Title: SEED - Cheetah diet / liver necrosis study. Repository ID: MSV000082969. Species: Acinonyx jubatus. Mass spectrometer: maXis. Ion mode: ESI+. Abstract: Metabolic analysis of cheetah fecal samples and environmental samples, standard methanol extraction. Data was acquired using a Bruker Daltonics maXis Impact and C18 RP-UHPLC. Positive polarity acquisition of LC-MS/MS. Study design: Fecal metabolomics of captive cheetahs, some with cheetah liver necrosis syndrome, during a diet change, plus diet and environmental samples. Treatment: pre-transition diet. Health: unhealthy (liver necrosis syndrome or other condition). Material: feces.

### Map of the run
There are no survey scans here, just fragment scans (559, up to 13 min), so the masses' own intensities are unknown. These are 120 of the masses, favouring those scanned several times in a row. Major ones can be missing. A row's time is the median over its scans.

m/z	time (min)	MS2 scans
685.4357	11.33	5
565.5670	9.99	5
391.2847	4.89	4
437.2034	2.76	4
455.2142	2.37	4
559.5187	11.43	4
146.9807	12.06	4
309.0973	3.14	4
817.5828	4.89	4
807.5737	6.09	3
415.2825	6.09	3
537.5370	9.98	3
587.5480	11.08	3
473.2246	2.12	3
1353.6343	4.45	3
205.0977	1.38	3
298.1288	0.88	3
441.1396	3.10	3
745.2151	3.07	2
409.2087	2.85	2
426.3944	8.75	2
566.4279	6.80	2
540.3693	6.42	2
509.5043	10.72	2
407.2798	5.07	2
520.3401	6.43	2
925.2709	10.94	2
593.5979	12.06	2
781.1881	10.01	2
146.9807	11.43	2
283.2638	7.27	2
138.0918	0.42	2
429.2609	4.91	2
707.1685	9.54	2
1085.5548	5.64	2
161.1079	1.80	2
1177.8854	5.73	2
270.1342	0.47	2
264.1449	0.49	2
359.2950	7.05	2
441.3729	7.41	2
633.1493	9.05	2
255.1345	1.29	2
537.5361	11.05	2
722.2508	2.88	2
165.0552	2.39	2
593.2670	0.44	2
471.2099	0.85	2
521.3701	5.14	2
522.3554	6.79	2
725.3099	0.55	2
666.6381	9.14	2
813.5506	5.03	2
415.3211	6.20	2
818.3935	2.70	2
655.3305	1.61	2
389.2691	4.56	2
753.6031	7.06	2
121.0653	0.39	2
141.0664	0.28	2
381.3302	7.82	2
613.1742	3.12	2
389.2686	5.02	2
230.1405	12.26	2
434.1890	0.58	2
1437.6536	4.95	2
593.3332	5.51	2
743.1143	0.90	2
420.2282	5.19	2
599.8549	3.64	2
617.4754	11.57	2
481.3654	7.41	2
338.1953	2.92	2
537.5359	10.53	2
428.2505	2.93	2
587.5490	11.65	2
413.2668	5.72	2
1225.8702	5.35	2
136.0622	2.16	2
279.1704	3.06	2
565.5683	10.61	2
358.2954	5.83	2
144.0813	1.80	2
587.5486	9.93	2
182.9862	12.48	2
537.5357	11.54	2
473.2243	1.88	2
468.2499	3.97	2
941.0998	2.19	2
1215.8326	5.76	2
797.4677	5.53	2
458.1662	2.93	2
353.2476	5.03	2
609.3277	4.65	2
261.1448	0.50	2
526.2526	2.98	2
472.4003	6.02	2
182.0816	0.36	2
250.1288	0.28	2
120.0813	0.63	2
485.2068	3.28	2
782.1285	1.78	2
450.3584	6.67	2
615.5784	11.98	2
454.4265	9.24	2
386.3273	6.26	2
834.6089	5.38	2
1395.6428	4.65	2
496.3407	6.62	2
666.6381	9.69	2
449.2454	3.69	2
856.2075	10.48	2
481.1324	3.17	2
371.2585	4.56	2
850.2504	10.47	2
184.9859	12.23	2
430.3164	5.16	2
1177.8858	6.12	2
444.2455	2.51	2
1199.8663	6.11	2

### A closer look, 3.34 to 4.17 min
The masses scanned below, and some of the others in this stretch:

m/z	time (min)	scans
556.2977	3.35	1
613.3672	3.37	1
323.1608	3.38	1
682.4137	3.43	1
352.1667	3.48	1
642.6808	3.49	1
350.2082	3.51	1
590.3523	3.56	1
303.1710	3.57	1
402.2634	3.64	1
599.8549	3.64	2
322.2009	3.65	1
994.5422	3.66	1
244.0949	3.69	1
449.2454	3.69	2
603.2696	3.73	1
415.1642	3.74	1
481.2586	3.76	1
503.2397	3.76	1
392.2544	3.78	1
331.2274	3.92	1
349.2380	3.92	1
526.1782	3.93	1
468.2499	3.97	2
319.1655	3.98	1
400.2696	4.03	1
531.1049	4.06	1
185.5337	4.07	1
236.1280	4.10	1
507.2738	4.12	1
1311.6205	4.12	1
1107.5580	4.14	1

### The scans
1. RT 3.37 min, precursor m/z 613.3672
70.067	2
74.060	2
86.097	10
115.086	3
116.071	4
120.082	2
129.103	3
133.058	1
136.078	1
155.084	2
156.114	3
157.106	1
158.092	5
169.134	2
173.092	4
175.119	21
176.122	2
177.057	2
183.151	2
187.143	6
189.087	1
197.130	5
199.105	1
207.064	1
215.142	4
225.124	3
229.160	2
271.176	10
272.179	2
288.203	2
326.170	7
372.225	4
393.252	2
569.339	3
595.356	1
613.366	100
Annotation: Ion C27H49N8O8+, likely [M+H]+ of C27H48N8O8; structure open. Likely class: Polypeptides.
Peaks: 74.060 C3H8NO+ | 86.097 C5H12N+ | 115.086 C5H11N2O+ | 116.071 C5H10NO2+ | 120.082 C8H10N+ | 129.103 C6H13N2O+ | 156.114 C7H14N3O+ | 169.134 C9H17N2O+ | 173.092 C7H13N2O3+ | 175.119 C6H15N4O2+ | 197.130 C10H17N2O2+ | 215.142 C13H17N3+• | 225.124 C11H17N2O3+ | 229.160 C16H21O+ | 271.176 C12H23N4O3+ | 372.225 C16H30N5O5+ | 569.339 C25H45N8O7+ (C2H4O lost) | 595.356 C27H47N8O7+ (H2O lost) | 613.366 C27H49N8O8+ precursor

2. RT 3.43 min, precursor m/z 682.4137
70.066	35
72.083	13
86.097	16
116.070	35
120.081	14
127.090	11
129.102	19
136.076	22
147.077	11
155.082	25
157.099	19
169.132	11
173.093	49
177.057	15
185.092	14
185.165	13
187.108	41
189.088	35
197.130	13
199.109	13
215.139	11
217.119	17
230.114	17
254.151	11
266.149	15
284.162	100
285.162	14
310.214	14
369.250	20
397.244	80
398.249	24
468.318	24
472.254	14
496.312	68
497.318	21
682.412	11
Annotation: Tentative composition C32H56N7O9+.
Peaks: 70.066 C4H8N+ | 86.097 C5H12N+ | 120.081 C8H10N+ | 136.076 C8H10NO+ | 147.077 C5H11N2O3+ | 155.082 C7H11N2O2+ | 173.093 C7H13N2O3+ | 177.057 C13H7N+• | 185.092 C8H13N2O3+ | 185.165 C10H21N2O+ | 187.108 C8H15N2O3+ | 197.130 C10H17N2O2+ | 199.109 C9H15N2O3+ | 215.139 C10H19N2O3+ | 217.119 C9H17N2O4+ | 230.114 C9H16N3O4+ | 254.151 C12H20N3O3+ | 285.162 C17H21N2O2+ | 310.214 C16H28N3O3+ | 496.312 C19H42N7O8+ (C13H14O lost) | 497.318 C21H45N4O9+ (C11H11N3 lost) | 682.412 C32H56N7O9+ precursor

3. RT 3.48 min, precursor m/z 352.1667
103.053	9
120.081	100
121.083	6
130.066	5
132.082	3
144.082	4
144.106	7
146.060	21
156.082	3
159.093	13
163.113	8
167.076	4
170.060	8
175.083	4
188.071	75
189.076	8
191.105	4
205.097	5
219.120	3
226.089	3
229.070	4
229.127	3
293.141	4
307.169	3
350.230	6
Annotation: C20H21N3O3, [M+H]+: H-phe-trp-oh or an isomer (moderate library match). NC(Cc1ccccc1)C(=O)NC(Cc1c[nH]c2ccccc12)C(=O)O. Class: Organic acids and derivatives / Carboxylic acids and derivatives.
Peaks: 120.081 C8H10N+ | 130.066 C9H8N+ | 146.060 C9H8NO+ | 159.093 C10H11N2+ (C10H11NO3 lost) | 188.071 C11H10NO2+ (C9H12N2O lost) | 205.097 C11H13N2O2+ (C9H9NO lost)

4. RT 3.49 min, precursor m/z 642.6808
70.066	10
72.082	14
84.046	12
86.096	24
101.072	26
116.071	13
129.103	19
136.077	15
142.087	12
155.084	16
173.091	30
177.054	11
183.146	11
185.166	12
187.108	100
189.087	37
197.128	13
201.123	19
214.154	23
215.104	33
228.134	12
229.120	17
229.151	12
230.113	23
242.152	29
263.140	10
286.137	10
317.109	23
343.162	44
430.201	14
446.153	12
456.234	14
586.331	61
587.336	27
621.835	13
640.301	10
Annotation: By mass alone: 136.077 C8H10NO+, 116.071 C5H10NO2+, 101.072 C4H9N2O+, 86.096 C5H12N+, 72.082 C4H10N+, 70.066 C4H8N+. No confident formula. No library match.

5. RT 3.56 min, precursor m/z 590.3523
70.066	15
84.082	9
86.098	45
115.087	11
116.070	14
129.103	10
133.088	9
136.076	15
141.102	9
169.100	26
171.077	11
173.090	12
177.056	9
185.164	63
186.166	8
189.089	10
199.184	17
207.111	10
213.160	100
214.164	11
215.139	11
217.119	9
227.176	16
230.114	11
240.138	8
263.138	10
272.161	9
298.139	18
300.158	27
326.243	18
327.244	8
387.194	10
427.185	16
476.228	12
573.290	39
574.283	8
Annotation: By mass alone: 171.077 C7H11N2O3+, 129.103 C6H13N2O+, 116.070 C5H10NO2+, 115.087 C5H11N2O+, 84.082 C5H10N+. No confident formula. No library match.

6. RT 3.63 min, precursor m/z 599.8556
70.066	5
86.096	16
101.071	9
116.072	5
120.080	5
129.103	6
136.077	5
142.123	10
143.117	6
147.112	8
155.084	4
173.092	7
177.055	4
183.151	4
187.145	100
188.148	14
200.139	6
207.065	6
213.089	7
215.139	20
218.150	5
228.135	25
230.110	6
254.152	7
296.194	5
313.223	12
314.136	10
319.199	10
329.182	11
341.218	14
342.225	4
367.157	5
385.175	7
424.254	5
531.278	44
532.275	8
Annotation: By mass alone: 173.092 C7H13N2O3+, 129.103 C6H13N2O+, 116.072 C5H10NO2+, 101.071 C4H9N2O+, 86.096 C5H12N+, 70.066 C4H8N+. No confident formula. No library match.

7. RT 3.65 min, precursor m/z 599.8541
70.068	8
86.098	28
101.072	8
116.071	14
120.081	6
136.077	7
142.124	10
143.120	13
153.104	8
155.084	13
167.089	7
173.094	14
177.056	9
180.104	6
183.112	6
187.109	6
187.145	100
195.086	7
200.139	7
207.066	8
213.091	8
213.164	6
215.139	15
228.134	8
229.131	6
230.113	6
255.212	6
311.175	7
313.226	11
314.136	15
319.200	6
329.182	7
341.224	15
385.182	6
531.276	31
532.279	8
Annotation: By mass alone: 142.124 C8H16NO+, 136.077 C8H10NO+, 120.081 C8H10N+, 116.071 C5H10NO2+, 101.072 C4H9N2O+. No confident formula. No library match.

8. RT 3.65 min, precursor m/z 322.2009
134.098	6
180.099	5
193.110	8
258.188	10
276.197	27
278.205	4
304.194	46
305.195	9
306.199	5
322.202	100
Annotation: Tentative composition C18H28NO4+.

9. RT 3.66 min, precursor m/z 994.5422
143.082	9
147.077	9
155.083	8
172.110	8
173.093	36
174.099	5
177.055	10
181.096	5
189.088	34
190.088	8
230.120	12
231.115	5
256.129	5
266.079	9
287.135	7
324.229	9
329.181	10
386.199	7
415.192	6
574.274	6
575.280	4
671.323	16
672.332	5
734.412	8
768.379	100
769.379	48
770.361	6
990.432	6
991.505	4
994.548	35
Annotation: By mass alone: 173.093 C7H13N2O3+, 147.077 C5H11N2O3+. No confident formula. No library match.

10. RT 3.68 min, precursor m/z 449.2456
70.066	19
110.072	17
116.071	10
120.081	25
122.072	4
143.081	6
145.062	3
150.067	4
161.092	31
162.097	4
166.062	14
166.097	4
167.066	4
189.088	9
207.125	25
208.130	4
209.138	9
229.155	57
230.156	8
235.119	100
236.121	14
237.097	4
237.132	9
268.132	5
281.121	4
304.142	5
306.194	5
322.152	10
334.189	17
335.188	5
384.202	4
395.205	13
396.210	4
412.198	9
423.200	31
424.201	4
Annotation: Reads as magnesium adduct ion (MgC17H37N4O8+).

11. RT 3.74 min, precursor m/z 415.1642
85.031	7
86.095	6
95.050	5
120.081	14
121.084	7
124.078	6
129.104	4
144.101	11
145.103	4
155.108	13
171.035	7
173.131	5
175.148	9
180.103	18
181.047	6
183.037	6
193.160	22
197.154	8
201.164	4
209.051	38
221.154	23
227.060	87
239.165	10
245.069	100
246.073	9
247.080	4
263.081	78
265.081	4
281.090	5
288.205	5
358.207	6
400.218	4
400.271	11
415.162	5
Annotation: By mass alone: 155.108 C9H15O2+, 120.081 C8H10N+, 95.050 C6H7O+. No confident formula. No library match.

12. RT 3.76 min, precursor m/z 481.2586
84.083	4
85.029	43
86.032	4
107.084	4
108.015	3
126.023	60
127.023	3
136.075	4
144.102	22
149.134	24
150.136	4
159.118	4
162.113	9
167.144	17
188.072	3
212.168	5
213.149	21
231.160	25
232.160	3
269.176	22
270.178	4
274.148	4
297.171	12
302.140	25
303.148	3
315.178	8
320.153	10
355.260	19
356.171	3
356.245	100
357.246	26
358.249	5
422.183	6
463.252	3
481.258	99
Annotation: Ion C21H41N2O8S+, likely [M+H]+ of C21H40N2O8S; structure open. Likely class: Fatty Acyls.
Structure candidates for C21H40N2O8S [M+H]+, most likely first: C[N+](C)(C)CC(CC(=O)[O-])OC(=O)CCCCCCCCCCC(=O)NCCS(=O)(=O)O (in silico), p=0.22 | something else, p=0.78
Peaks: 85.029 C4H5O2+ | 126.023 C2H8NO3S+ | 136.075 C8H10NO+ | 144.102 C7H14NO2+ | 149.134 C11H17+ | 159.118 C12H15+ | 162.113 C7H16NO3+ | 167.144 C11H19O+ | 213.149 C12H21O3+ | 231.160 C12H23O4+ | 269.176 C15H25O4+ | 274.148 C13H24NO3S+ | 297.171 C16H25O5+ | 320.153 C14H26NO5S+ (C7H15NO3 lost) | 355.260 C19H35N2O4+ (C2H6O4S lost) | 356.245 C19H34NO5+ (C2H7NO3S lost) | 481.258 C21H41N2O8S+ precursor

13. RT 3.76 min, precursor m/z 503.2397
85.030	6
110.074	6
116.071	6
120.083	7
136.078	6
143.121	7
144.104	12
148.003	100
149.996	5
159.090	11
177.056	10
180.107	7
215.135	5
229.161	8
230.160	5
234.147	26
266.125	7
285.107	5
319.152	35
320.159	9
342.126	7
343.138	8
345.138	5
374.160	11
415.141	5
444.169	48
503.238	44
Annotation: Appears at about the same time as scan 12, and the two masses fit one molecule, C21H40N2O8S, as [M+H]+ there and [M+Na]+ here. That would make the ion C21H40N2NaO8S+.
Structure candidates for C21H40N2O8S [M+Na]+, most likely first: C[N+](C)(C)CC(CC(=O)[O-])OC(=O)CCCCCCCCCCC(=O)NCCS(=O)(=O)O (in silico), p=0.22 | something else, p=0.78
Peaks: 116.071 C5H10NO2+ | 159.090 C8H12N2Na+ | 177.056 C10H9O3+ | 234.147 C12H21NNaO2+ | 266.125 C10H20NO7+ | 285.107 C10H18N2NaO6+ | 343.138 C14H24NaO8+ (C7H16N2S lost) | 345.138 C16H25O6S+ | 415.141 C17H28NaO8S+ (C4H12N2 lost) | 444.169 C18H31NNaO8S+ (C3H9N lost) | 503.238 C21H40N2NaO8S+ precursor

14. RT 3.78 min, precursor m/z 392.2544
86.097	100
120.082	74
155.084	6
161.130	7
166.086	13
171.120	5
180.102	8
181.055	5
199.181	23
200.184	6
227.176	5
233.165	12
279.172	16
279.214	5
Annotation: Ion C21H34N3O4+, likely [M+H]+ of C21H33N3O4; structure open. Likely class: Polypeptides.
Structure candidates for C21H33N3O4 [M+H]+, most likely first: Leu-Leu-Phe, CC(C)CC(N)C(=O)NC(CC(C)C)C(=O)NC(Cc1ccccc1)C(=O)O, p=0.14 | Ile-Leu-Phe, CCC(C)C(N)C(=O)NC(CC(C)C)C(=O)NC(Cc1ccccc1)C(=O)O, p=0.05 | Ile-Ile-Phe, CCC(C)C(N)C(=O)NC(C(=O)NC(Cc1ccccc1)C(=O)O)C(C)CC, p=0.04 | Leu-Ile-Phe, CCC(C)C(NC(=O)C(N)CC(C)C)C(=O)NC(Cc1ccccc1)C(=O)O, p=0.03 | something else, p=0.74
Peaks: 86.097 C5H12N+ | 120.082 C8H10N+ | 166.086 C9H12NO2+ | 180.102 C10H14NO2+ | 199.181 C11H23N2O+ (C10H11NO3 lost) | 227.176 C12H23N2O2+ (C9H11NO2 lost) | 233.165 C14H21N2O+ (C7H13NO3 lost) | 279.172 C15H23N2O3+ (C6H11NO lost)

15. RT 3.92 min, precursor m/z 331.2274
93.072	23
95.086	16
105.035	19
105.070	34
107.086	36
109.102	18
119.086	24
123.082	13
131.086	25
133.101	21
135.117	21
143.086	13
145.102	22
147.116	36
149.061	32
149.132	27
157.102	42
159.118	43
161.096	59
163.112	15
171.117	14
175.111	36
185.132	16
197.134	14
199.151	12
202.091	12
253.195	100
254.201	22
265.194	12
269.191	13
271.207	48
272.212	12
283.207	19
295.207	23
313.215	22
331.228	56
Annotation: The ion is C21H31O3+.
Peaks: 95.086 C7H11+ | 105.070 C8H9+ | 107.086 C8H11+ | 109.102 C8H13+ | 119.086 C9H11+ | 123.082 C8H11O+ | 131.086 C10H11+ | 133.101 C10H13+ (C11H18O3 lost) | 135.117 C10H15+ (C11H16O3 lost) | 143.086 C11H11+ (C10H20O3 lost) | 145.102 C11H13+ (C10H18O3 lost) | 147.116 C11H15+ (C10H16O3 lost) | 149.061 C9H9O2+ (C12H22O lost) | 157.102 C12H13+ (C9H18O3 lost) | 159.118 C12H15+ (C9H16O3 lost) | 161.096 C11H13O+ (C10H18O2 lost) | 163.112 C11H15O+ (C10H16O2 lost) | 171.117 C13H15+ (C8H16O3 lost) | 175.111 C12H15O+ (C9H16O2 lost) | 185.132 C14H17+ (C7H14O3 lost) | 197.134 C15H17+ (C6H14O3 lost) | 253.195 C19H25+ (C2H6O3 lost) | 269.191 C19H25O+ (C2H6O2 lost) | 271.207 C19H27O+ (C2H4O2 lost) | 283.207 C20H27O+ (CH4O2 lost) | 295.207 C21H27O+ (2 H2O lost) | 331.228 C21H31O3+ precursor

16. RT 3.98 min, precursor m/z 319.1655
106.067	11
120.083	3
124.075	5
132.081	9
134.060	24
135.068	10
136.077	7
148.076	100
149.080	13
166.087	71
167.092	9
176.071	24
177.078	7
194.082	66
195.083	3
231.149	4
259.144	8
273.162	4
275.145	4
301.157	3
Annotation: Ion C17H23N2O4+, likely [M+H]+ of C17H22N2O4; structure open.
Peaks: 124.075 C7H10NO+ (C10H13NO3 lost) | 132.081 C9H10N+ (C8H13NO4 lost) | 134.060 C8H8NO+ (C9H15NO3 lost) | 136.077 C8H10NO+ (C9H13NO3 lost) | 148.076 C9H10NO+ (C8H13NO3 lost) | 166.087 C9H12NO2+ (C8H11NO2 lost) | 176.071 C10H10NO2+ (C7H13NO2 lost) | 194.082 C10H12NO3+ (C7H11NO lost) | 259.144 C15H19N2O2+ (C2H4O2 lost)

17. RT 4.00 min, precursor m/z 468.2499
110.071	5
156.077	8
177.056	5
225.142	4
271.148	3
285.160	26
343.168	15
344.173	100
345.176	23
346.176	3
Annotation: Tentative composition C26H34N3O5+. May be an in-source fragment.
Peaks: 110.071 C5H8N3+ | 156.077 C6H10N3O2+ | 285.160 C17H21N2O2+ (C9H13NO3 lost) | 343.168 C19H23N2O4+ (C7H11NO lost) | 344.173 C19H24N2O4+•

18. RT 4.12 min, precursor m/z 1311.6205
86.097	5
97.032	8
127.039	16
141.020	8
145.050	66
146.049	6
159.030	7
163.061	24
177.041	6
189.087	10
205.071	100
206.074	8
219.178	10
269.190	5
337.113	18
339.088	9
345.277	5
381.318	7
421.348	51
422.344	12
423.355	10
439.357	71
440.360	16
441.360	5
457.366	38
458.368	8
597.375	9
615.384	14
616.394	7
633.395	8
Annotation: The ion is C61H99O30+. Likely class: Organooxygen compounds.
Peaks: 127.039 C6H7O3+ | 141.020 C6H5O4+ | 145.050 C6H9O4+ | 159.030 C6H7O5+ | 163.061 C6H11O5+ | 177.041 C6H9O6+ | 205.071 C8H13O6+ | 269.190 C19H25O+ | 337.113 C13H21O10+ | 339.088 C19H15O6+ | 381.318 C27H41O+ | 421.348 C30H45O+ | 439.357 C30H47O2+

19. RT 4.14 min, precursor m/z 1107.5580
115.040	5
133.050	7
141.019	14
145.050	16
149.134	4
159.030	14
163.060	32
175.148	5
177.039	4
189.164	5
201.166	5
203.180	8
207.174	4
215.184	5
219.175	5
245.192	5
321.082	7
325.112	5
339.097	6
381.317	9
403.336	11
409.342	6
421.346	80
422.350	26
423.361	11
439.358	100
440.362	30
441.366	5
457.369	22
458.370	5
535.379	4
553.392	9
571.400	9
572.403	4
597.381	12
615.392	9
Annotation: C53H86O24, [M+H]+: C1(OC2C(OC3CCC4(C)C(CCC5(C)C4CC=C4C6CC(C)(C)C(O)C(OC7OCC(O)C(OC8OC(CO)C(O)C(O)C8O)C7O)C6(C)CCC45C)C3(C)CO)OC(C(=O)O)C(O)C2O)OC(CO)C(O)C(O)C1O or an isomer (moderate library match). Compound class: Lipids and lipid-like molecules > Prenol lipids.
Peaks: 115.040 C5H7O3+ | 141.019 C6H5O4+ | 145.050 C6H9O4+ | 159.030 C6H7O5+ | 163.060 C6H11O5+ | 175.148 C13H19+ | 189.164 C14H21+ | 201.166 C15H21+ | 203.180 C15H23+ | 219.175 C15H23O+ | 321.082 C12H17O10+ | 381.317 C27H41O+ | 403.336 C30H43+ | 421.346 C30H45O+ | 439.358 C30H47O2+ | 457.369 C30H49O3+ | 615.392 C36H55O8+

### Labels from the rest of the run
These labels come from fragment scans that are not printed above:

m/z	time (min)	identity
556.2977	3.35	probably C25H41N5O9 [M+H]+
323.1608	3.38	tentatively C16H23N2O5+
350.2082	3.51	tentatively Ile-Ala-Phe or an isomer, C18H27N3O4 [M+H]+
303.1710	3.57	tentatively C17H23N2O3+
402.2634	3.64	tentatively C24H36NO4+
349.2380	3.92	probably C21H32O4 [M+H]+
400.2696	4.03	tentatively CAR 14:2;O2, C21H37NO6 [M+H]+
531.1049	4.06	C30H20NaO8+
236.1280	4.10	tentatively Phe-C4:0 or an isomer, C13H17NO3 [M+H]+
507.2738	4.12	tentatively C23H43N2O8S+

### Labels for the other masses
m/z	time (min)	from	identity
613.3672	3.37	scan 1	probably C27H48N8O8 [M+H]+
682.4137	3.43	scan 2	tentatively C32H56N7O9+
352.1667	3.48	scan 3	tentatively H-phe-trp-oh or an isomer, C20H21N3O3 [M+H]+
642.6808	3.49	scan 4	unknown
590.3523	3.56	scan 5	unknown
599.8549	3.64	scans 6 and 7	unknown
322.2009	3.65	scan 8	tentatively C18H28NO4+
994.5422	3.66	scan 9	unknown
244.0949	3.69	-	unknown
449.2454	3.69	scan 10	probably a magnesium adduct ion
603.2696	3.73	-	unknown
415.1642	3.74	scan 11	unknown
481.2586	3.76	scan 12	probably C21H40N2O8S [M+H]+
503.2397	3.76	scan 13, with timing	probably [M+Na]+ of the molecule that gives 481.2586 (C21H40N2O8S)
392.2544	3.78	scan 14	probably C21H33N3O4 [M+H]+
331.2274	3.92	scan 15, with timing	probably [M+H-H2O]+ of the molecule that gives 349.2380 (C21H32O4)
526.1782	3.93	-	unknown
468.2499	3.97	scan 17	tentatively C26H34N3O5+
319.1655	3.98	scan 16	probably C17H22N2O4 [M+H]+
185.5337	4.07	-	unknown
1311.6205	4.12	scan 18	C61H99O30+
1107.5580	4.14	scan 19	tentatively CC1(C)CC2C3=CCC4C5(C)CCC(OC6OC(C(=O)O)C(O)C(O)C6OC6OC(CO)C(O)C(O)C6O)C(C)(CO)C5CCC4(C)C3(C)CCC2(C)C(OC2OCC(O)C(OC3OC(CO)C(O)C(O)C3O)C2O)C1O or an isomer, C53H86O24 [M+H]+

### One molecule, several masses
- At 3.76 min, 2 masses probably come from one molecule, C21H40N2O8S: 481.2586 [M+H]+ and 503.2397 [M+Na]+.
- At 3.92 min, 2 masses probably come from one molecule, C21H32O4: 349.2380 [M+H]+ and 331.2274 [M+H-H2O]+.